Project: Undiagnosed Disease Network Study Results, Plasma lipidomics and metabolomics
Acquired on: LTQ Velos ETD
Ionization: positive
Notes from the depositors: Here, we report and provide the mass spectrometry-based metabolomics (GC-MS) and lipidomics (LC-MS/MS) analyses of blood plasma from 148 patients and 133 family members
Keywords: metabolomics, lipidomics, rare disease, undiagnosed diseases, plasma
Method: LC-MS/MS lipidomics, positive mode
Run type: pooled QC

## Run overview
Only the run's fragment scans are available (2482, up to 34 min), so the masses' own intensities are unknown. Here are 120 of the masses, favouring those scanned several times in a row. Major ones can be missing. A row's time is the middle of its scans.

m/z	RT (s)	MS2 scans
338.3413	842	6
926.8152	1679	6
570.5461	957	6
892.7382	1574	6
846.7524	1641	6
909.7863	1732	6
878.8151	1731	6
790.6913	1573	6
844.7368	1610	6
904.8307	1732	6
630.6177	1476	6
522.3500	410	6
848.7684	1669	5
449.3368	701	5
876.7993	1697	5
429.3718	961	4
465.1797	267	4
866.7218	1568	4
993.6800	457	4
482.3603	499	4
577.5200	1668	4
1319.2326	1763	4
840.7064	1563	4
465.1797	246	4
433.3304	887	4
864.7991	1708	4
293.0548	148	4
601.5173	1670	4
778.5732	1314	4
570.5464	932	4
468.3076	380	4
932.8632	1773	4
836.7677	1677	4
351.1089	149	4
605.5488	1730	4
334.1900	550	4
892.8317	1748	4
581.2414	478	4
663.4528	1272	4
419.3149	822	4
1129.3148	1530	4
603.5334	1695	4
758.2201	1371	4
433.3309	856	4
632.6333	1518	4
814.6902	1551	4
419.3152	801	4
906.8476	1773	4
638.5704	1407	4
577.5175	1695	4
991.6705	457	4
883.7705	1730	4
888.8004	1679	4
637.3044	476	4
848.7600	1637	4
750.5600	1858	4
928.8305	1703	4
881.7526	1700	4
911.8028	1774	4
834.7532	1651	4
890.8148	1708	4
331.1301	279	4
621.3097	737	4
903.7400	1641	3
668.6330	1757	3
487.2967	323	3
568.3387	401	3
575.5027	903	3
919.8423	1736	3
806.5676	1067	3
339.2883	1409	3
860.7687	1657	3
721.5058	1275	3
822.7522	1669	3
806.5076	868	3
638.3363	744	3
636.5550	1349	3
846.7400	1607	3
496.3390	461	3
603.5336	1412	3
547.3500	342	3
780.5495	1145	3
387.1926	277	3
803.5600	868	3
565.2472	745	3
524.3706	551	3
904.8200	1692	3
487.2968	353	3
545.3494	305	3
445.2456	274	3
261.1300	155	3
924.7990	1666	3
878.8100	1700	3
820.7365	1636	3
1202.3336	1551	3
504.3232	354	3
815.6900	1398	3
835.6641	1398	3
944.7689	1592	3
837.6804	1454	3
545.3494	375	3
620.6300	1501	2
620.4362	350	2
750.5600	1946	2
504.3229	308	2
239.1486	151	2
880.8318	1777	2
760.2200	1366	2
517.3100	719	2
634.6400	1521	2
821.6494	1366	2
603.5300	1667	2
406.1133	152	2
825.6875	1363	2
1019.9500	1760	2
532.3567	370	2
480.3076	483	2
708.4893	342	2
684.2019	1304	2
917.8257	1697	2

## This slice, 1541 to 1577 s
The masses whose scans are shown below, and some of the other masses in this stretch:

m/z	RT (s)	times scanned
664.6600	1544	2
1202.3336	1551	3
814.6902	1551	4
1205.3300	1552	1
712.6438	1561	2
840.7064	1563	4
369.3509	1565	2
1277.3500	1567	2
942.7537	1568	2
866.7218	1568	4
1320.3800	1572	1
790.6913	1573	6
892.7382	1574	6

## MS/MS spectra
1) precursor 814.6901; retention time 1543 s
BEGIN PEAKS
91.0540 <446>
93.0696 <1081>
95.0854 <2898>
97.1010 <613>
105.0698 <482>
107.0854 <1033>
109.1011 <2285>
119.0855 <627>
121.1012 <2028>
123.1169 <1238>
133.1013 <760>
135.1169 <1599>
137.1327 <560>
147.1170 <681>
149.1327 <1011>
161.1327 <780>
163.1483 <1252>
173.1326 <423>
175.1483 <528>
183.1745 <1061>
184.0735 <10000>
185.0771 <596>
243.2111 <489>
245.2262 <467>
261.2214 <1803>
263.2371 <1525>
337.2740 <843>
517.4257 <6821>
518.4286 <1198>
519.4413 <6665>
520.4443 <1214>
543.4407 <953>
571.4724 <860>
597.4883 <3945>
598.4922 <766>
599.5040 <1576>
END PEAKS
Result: Lipid: TG 48:5 (C51H88O6, [M+NH4]+). Sum composition; the individual chains are not resolved.
Assigned peaks:
599.5040 = C39H67O4+
597.4883 = C39H65O4+
571.4724 = C37H63O4+
543.4407 = C35H59O4+
519.4413 = C33H59O4+
517.4257 = C33H57O4+
337.2740 = C21H37O3+
263.2371 = C18H31O+
261.2214 = C18H29O+
245.2262 = C18H29+
243.2111 = C18H27+
183.1745 = C12H23O+
175.1483 = C13H19+
173.1326 = C13H17+
163.1483 = C12H19+
161.1327 = C12H17+
149.1327 = C11H17+
147.1170 = C11H15+
137.1327 = C10H17+
135.1169 = C10H15+
133.1013 = C10H13+
123.1169 = C9H15+
121.1012 = C9H13+
119.0855 = C9H11+
109.1011 = C8H13+
107.0854 = C8H11+
105.0698 = C8H9+
97.1010 = C7H13+
95.0854 = C7H11+
93.0696 = C7H9+
91.0540 = C7H7+

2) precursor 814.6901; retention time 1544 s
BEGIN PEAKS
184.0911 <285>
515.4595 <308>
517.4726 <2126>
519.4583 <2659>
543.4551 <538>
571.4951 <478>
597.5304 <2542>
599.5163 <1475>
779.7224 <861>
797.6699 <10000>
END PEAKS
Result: Tentative composition C51H92NO6+.

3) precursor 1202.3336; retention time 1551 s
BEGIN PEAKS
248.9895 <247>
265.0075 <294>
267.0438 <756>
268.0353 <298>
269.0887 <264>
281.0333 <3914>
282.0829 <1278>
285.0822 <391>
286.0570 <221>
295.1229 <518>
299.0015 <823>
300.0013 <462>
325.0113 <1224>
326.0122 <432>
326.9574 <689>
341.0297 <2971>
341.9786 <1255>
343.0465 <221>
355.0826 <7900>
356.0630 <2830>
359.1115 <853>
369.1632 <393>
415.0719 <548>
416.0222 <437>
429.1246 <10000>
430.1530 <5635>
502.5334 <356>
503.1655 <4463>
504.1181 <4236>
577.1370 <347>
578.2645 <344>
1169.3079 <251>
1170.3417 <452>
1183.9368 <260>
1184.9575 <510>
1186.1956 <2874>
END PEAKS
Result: Reads as siloxane background ion. A better scan would help confirm this. Estimated probability 0.93.

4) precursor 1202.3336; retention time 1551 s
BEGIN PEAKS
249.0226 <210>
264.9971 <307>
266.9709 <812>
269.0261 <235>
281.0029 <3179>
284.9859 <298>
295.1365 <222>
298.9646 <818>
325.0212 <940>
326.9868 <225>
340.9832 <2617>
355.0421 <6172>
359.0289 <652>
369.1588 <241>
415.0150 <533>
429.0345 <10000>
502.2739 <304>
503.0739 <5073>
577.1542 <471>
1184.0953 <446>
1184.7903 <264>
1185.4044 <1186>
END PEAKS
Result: Reads as siloxane background ion. A better scan would help confirm this. Estimated probability 0.93.

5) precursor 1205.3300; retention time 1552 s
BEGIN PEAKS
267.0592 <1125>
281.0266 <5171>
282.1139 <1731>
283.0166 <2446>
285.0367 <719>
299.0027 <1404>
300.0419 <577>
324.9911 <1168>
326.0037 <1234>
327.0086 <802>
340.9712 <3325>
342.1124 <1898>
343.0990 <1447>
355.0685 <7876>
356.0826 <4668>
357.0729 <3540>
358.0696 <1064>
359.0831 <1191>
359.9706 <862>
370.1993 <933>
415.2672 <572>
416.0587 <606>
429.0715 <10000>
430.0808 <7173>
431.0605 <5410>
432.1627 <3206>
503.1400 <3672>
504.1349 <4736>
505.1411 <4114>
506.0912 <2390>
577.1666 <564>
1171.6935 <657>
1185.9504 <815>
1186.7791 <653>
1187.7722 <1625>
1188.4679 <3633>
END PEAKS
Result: Reads as siloxane background ion. A better scan would help confirm this. Estimated probability 0.93.

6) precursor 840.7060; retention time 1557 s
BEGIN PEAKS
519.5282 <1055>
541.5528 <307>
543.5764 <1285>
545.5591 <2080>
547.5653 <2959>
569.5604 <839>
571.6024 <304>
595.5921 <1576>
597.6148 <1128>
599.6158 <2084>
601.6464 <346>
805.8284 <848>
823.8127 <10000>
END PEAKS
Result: Tentative composition C53H94NO6+. A better scan would help confirm this.

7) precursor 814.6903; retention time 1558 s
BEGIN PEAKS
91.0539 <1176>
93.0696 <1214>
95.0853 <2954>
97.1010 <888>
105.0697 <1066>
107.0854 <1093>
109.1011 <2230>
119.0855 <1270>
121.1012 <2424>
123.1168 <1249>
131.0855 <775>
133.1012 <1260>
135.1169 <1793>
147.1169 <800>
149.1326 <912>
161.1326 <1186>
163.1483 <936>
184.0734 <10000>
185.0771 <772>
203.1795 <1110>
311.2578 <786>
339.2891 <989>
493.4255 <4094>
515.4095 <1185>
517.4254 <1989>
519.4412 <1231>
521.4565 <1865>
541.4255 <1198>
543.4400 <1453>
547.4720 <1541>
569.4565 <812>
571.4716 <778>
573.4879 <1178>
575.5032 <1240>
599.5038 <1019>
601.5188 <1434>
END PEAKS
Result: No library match. Formula: undetermined. Small ions: 163.1483 C12H19+, 161.1326 C12H17+, 149.1326 C11H17+, 147.1169 C11H15+, 135.1169 C10H15+, 133.1012 C10H13+, 131.0855 C10H11+, 123.1168 C9H15+, 121.1012 C9H13+, 119.0855 C9H11+, 109.1011 C8H13+, 107.0854 C8H11+, 105.0697 C8H9+, 97.1010 C7H13+, 95.0853 C7H11+, 93.0696 C7H9+, 91.0539 C7H7+.

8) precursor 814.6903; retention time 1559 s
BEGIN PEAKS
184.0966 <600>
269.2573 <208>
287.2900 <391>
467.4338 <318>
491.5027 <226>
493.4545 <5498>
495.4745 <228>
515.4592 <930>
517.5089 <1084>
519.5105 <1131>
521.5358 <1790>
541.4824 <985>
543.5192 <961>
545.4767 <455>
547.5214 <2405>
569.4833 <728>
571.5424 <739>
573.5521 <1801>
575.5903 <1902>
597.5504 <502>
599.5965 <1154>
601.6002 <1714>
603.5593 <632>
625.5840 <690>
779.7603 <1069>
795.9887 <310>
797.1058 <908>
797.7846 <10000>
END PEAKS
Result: Tentative composition C51H92NO6+.

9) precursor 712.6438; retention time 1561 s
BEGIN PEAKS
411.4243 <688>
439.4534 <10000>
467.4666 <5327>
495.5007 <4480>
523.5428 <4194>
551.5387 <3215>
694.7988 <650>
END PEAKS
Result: Tentative composition C43H86NO6+. A better scan would help confirm this.

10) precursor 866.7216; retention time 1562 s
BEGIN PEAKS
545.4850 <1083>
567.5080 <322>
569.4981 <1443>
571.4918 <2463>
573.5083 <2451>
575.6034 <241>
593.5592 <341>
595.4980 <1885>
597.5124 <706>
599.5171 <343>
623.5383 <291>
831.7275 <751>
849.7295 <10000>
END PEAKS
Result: Tentative composition C55H96NO6+. Some main peaks are unassigned, so the spectrum may be mixed.

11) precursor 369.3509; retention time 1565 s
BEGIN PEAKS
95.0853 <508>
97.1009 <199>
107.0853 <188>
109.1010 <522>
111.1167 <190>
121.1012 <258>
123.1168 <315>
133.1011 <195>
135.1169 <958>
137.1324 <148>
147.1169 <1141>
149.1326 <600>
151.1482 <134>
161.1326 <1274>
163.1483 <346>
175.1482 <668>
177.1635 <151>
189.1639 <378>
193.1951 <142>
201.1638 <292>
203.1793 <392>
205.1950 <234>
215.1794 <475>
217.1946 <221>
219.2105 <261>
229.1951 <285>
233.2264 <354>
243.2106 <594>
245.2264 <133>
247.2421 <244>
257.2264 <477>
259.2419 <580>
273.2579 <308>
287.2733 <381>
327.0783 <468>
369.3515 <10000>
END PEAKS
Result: Composition C27H45+; not identified further. Estimated probability 1.00. Likely class: Steroids and steroid derivatives.
Assigned peaks:
369.3515 = C27H45+ (precursor)
287.2733 = C21H35+ (loss of C6H10)
273.2579 = C20H33+ (loss of C7H12)
259.2419 = C19H31+
257.2264 = C19H29+
247.2421 = C18H31+
245.2264 = C18H29+
243.2106 = C18H27+
233.2264 = C17H29+
229.1951 = C17H25+
219.2105 = C16H27+
217.1946 = C16H25+
215.1794 = C16H23+
205.1950 = C15H25+
203.1793 = C15H23+
201.1638 = C15H21+
193.1951 = C14H25+
189.1639 = C14H21+
177.1635 = C13H21+
175.1482 = C13H19+
163.1483 = C12H19+
161.1326 = C12H17+
151.1482 = C11H19+
149.1326 = C11H17+
147.1169 = C11H15+
137.1324 = C10H17+
135.1169 = C10H15+
133.1011 = C10H13+
123.1168 = C9H15+
121.1012 = C9H13+
111.1167 = C8H15+
109.1010 = C8H13+
107.0853 = C8H11+
97.1009 = C7H13+
95.0853 = C7H11+

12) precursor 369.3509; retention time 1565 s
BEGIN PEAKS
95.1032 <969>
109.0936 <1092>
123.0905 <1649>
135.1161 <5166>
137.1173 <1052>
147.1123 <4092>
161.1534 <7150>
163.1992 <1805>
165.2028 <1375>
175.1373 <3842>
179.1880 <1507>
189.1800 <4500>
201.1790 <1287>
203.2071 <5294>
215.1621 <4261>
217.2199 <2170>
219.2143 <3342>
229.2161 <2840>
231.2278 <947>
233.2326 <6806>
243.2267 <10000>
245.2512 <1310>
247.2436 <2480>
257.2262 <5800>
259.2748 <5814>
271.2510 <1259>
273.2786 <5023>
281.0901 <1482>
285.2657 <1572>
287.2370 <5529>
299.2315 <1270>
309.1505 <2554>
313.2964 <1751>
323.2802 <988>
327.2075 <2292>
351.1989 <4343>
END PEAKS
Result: Composition C27H45+; not identified further. A better scan would help confirm this. Some main peaks are unassigned, so the spectrum may be mixed.

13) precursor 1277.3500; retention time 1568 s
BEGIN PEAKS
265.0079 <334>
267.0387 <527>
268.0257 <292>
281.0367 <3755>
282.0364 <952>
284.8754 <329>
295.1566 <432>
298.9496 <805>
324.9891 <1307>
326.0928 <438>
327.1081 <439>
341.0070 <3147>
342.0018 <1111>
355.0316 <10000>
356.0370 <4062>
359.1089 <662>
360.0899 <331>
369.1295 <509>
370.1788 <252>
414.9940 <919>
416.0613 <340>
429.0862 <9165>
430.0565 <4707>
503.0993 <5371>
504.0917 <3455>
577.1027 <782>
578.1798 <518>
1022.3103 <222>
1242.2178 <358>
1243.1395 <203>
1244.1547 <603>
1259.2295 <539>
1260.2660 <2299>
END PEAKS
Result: Reads as siloxane background ion. A better scan would help confirm this. Estimated probability 0.93.

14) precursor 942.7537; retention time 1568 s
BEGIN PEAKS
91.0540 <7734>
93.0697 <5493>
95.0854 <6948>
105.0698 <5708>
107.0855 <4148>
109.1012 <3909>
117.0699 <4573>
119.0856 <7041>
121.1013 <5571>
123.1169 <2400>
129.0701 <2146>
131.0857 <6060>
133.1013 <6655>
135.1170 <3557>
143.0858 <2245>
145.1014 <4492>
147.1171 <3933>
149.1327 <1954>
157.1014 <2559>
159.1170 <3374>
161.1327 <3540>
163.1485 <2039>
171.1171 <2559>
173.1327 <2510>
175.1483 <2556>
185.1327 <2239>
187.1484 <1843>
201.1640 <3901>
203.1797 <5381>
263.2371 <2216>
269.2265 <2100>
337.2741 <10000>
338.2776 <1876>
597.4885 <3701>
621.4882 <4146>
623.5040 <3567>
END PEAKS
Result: [M+NH4]+ of TG 58:11, C61H96O6 (rule-based lipid annotation). Sum composition; the individual chains are not resolved.
Assigned peaks:
623.5040 = C41H67O4+
621.4882 = C41H65O4+
597.4885 = C39H65O4+
337.2741 = C21H37O3+
269.2265 = C20H29+
263.2371 = C18H31O+
203.1797 = C15H23+
201.1640 = C15H21+
187.1484 = C14H19+
185.1327 = C14H17+
175.1483 = C13H19+
173.1327 = C13H17+
171.1171 = C13H15+
163.1485 = C12H19+
161.1327 = C12H17+
159.1170 = C12H15+
157.1014 = C12H13+
149.1327 = C11H17+
147.1171 = C11H15+
145.1014 = C11H13+
143.0858 = C11H11+
135.1170 = C10H15+
133.1013 = C10H13+
131.0857 = C10H11+
129.0701 = C10H9+
123.1169 = C9H15+
121.1013 = C9H13+
119.0856 = C9H11+
117.0699 = C9H9+
109.1012 = C8H13+
107.0855 = C8H11+
105.0698 = C8H9+
95.0854 = C7H11+
93.0697 = C7H9+
91.0540 = C7H7+

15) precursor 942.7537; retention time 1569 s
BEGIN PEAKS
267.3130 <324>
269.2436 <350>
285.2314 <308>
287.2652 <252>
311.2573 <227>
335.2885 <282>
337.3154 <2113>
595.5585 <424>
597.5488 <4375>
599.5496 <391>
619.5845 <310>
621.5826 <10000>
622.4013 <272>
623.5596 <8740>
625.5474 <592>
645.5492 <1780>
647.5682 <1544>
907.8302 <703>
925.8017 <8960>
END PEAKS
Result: Tentative composition C61H100NO6+. A better scan would help confirm this. Estimated probability 0.75.
Assigned peaks:
645.5492 = C44H71NO2+•
623.5596 = C39H75O5+
621.5826 = C40H77O4+
597.5488 = C40H71NO2+•

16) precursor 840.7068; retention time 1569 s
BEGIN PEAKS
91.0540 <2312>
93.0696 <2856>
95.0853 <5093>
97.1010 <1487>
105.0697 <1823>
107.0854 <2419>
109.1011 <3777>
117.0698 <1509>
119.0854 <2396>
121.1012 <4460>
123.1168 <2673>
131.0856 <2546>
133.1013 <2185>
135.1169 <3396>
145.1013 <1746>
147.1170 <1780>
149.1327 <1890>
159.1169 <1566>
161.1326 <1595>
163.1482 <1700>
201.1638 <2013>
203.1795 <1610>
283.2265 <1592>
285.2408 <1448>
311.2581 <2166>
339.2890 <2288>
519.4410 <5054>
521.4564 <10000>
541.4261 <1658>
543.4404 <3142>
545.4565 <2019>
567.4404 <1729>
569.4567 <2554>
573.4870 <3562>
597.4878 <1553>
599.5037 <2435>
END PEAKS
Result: Lipid: TG 50:6 (C53H90O6, [M+NH4]+). Sum composition; the individual chains are not resolved.
Assigned peaks:
599.5037 = C39H67O4+
597.4878 = C39H65O4+
573.4870 = C37H65O4+
569.4567 = C37H61O4+
567.4404 = C37H59O4+
545.4565 = C35H61O4+
543.4404 = C35H59O4+
541.4261 = C35H57O4+
521.4564 = C33H61O4+
519.4410 = C33H59O4+
339.2890 = C21H39O3+
311.2581 = C19H35O3+
283.2265 = C17H31O3+
203.1795 = C15H23+
201.1638 = C15H21+
163.1482 = C12H19+
161.1326 = C12H17+
159.1169 = C12H15+
149.1327 = C11H17+
147.1170 = C11H15+
145.1013 = C11H13+
135.1169 = C10H15+
133.1013 = C10H13+
131.0856 = C10H11+
123.1168 = C9H15+
121.1012 = C9H13+
119.0854 = C9H11+
117.0698 = C9H9+
109.1011 = C8H13+
107.0854 = C8H11+
105.0697 = C8H9+
97.1010 = C7H13+
95.0853 = C7H11+
93.0696 = C7H9+
91.0540 = C7H7+

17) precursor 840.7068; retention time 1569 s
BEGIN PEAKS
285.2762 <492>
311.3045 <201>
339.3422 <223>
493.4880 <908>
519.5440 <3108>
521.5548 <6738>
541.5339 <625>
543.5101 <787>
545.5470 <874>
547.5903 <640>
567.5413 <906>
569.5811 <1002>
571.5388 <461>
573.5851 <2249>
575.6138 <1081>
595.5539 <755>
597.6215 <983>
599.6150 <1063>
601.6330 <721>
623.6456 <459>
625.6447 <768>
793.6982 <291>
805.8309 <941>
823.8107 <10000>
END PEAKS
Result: Tentative composition C53H94NO6+.

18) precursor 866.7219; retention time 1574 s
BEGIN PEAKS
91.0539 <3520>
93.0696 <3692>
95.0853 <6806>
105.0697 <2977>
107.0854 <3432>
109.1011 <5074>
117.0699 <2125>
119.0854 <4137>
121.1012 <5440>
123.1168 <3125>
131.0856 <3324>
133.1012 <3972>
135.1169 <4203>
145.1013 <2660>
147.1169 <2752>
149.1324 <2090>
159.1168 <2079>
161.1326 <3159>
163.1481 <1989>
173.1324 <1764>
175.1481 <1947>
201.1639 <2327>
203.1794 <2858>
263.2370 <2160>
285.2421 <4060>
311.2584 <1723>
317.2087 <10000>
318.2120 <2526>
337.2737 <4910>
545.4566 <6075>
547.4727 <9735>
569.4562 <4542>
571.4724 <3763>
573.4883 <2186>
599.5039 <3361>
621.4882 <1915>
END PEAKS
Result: Level 3: TG 52:7 | C55H92O6 | [M+NH4]+. Sum composition; the individual chains are not resolved.
Assigned peaks:
621.4882 = C41H65O4+
599.5039 = C39H67O4+
573.4883 = C37H65O4+
571.4724 = C37H63O4+
569.4562 = C37H61O4+
547.4727 = C35H63O4+
545.4566 = C35H61O4+
337.2737 = C21H37O3+
311.2584 = C19H35O3+
285.2421 = C17H33O3+
263.2370 = C18H31O+
203.1794 = C15H23+
201.1639 = C15H21+
175.1481 = C13H19+
173.1324 = C13H17+
163.1481 = C12H19+
161.1326 = C12H17+
159.1168 = C12H15+
149.1324 = C11H17+
147.1169 = C11H15+
145.1013 = C11H13+
135.1169 = C10H15+
133.1012 = C10H13+
131.0856 = C10H11+
123.1168 = C9H15+
121.1012 = C9H13+
119.0854 = C9H11+
117.0699 = C9H9+
109.1011 = C8H13+
107.0854 = C8H11+
105.0697 = C8H9+
95.0853 = C7H11+
93.0696 = C7H9+
91.0539 = C7H7+

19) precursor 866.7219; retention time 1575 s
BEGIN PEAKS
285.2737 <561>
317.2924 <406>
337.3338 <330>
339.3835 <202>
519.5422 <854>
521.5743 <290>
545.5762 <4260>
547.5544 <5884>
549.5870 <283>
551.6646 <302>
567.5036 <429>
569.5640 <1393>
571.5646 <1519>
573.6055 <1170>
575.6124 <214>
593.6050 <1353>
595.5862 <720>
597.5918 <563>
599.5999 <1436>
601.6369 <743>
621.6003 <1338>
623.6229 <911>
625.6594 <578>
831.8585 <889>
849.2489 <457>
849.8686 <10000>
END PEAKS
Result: Tentative composition C55H96NO6+. A better scan would help confirm this.

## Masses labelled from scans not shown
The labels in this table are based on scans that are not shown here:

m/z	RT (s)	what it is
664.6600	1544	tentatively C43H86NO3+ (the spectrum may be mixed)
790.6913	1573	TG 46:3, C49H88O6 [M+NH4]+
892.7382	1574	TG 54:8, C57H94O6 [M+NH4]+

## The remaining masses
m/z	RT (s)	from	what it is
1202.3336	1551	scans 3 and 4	probably a siloxane background ion
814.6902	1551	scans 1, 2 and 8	TG 48:5, C51H88O6 [M+NH4]+
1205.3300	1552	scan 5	probably a siloxane background ion
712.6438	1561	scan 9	tentatively C43H86NO6+
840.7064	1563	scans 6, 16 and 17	TG 50:6, C53H90O6 [M+NH4]+
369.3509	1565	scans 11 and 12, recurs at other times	C27H45+ (perhaps background, or a peak's tail)
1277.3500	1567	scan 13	probably a siloxane background ion
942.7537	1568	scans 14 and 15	TG 58:11, C61H96O6 [M+NH4]+
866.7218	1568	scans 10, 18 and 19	TG 52:7, C55H92O6 [M+NH4]+
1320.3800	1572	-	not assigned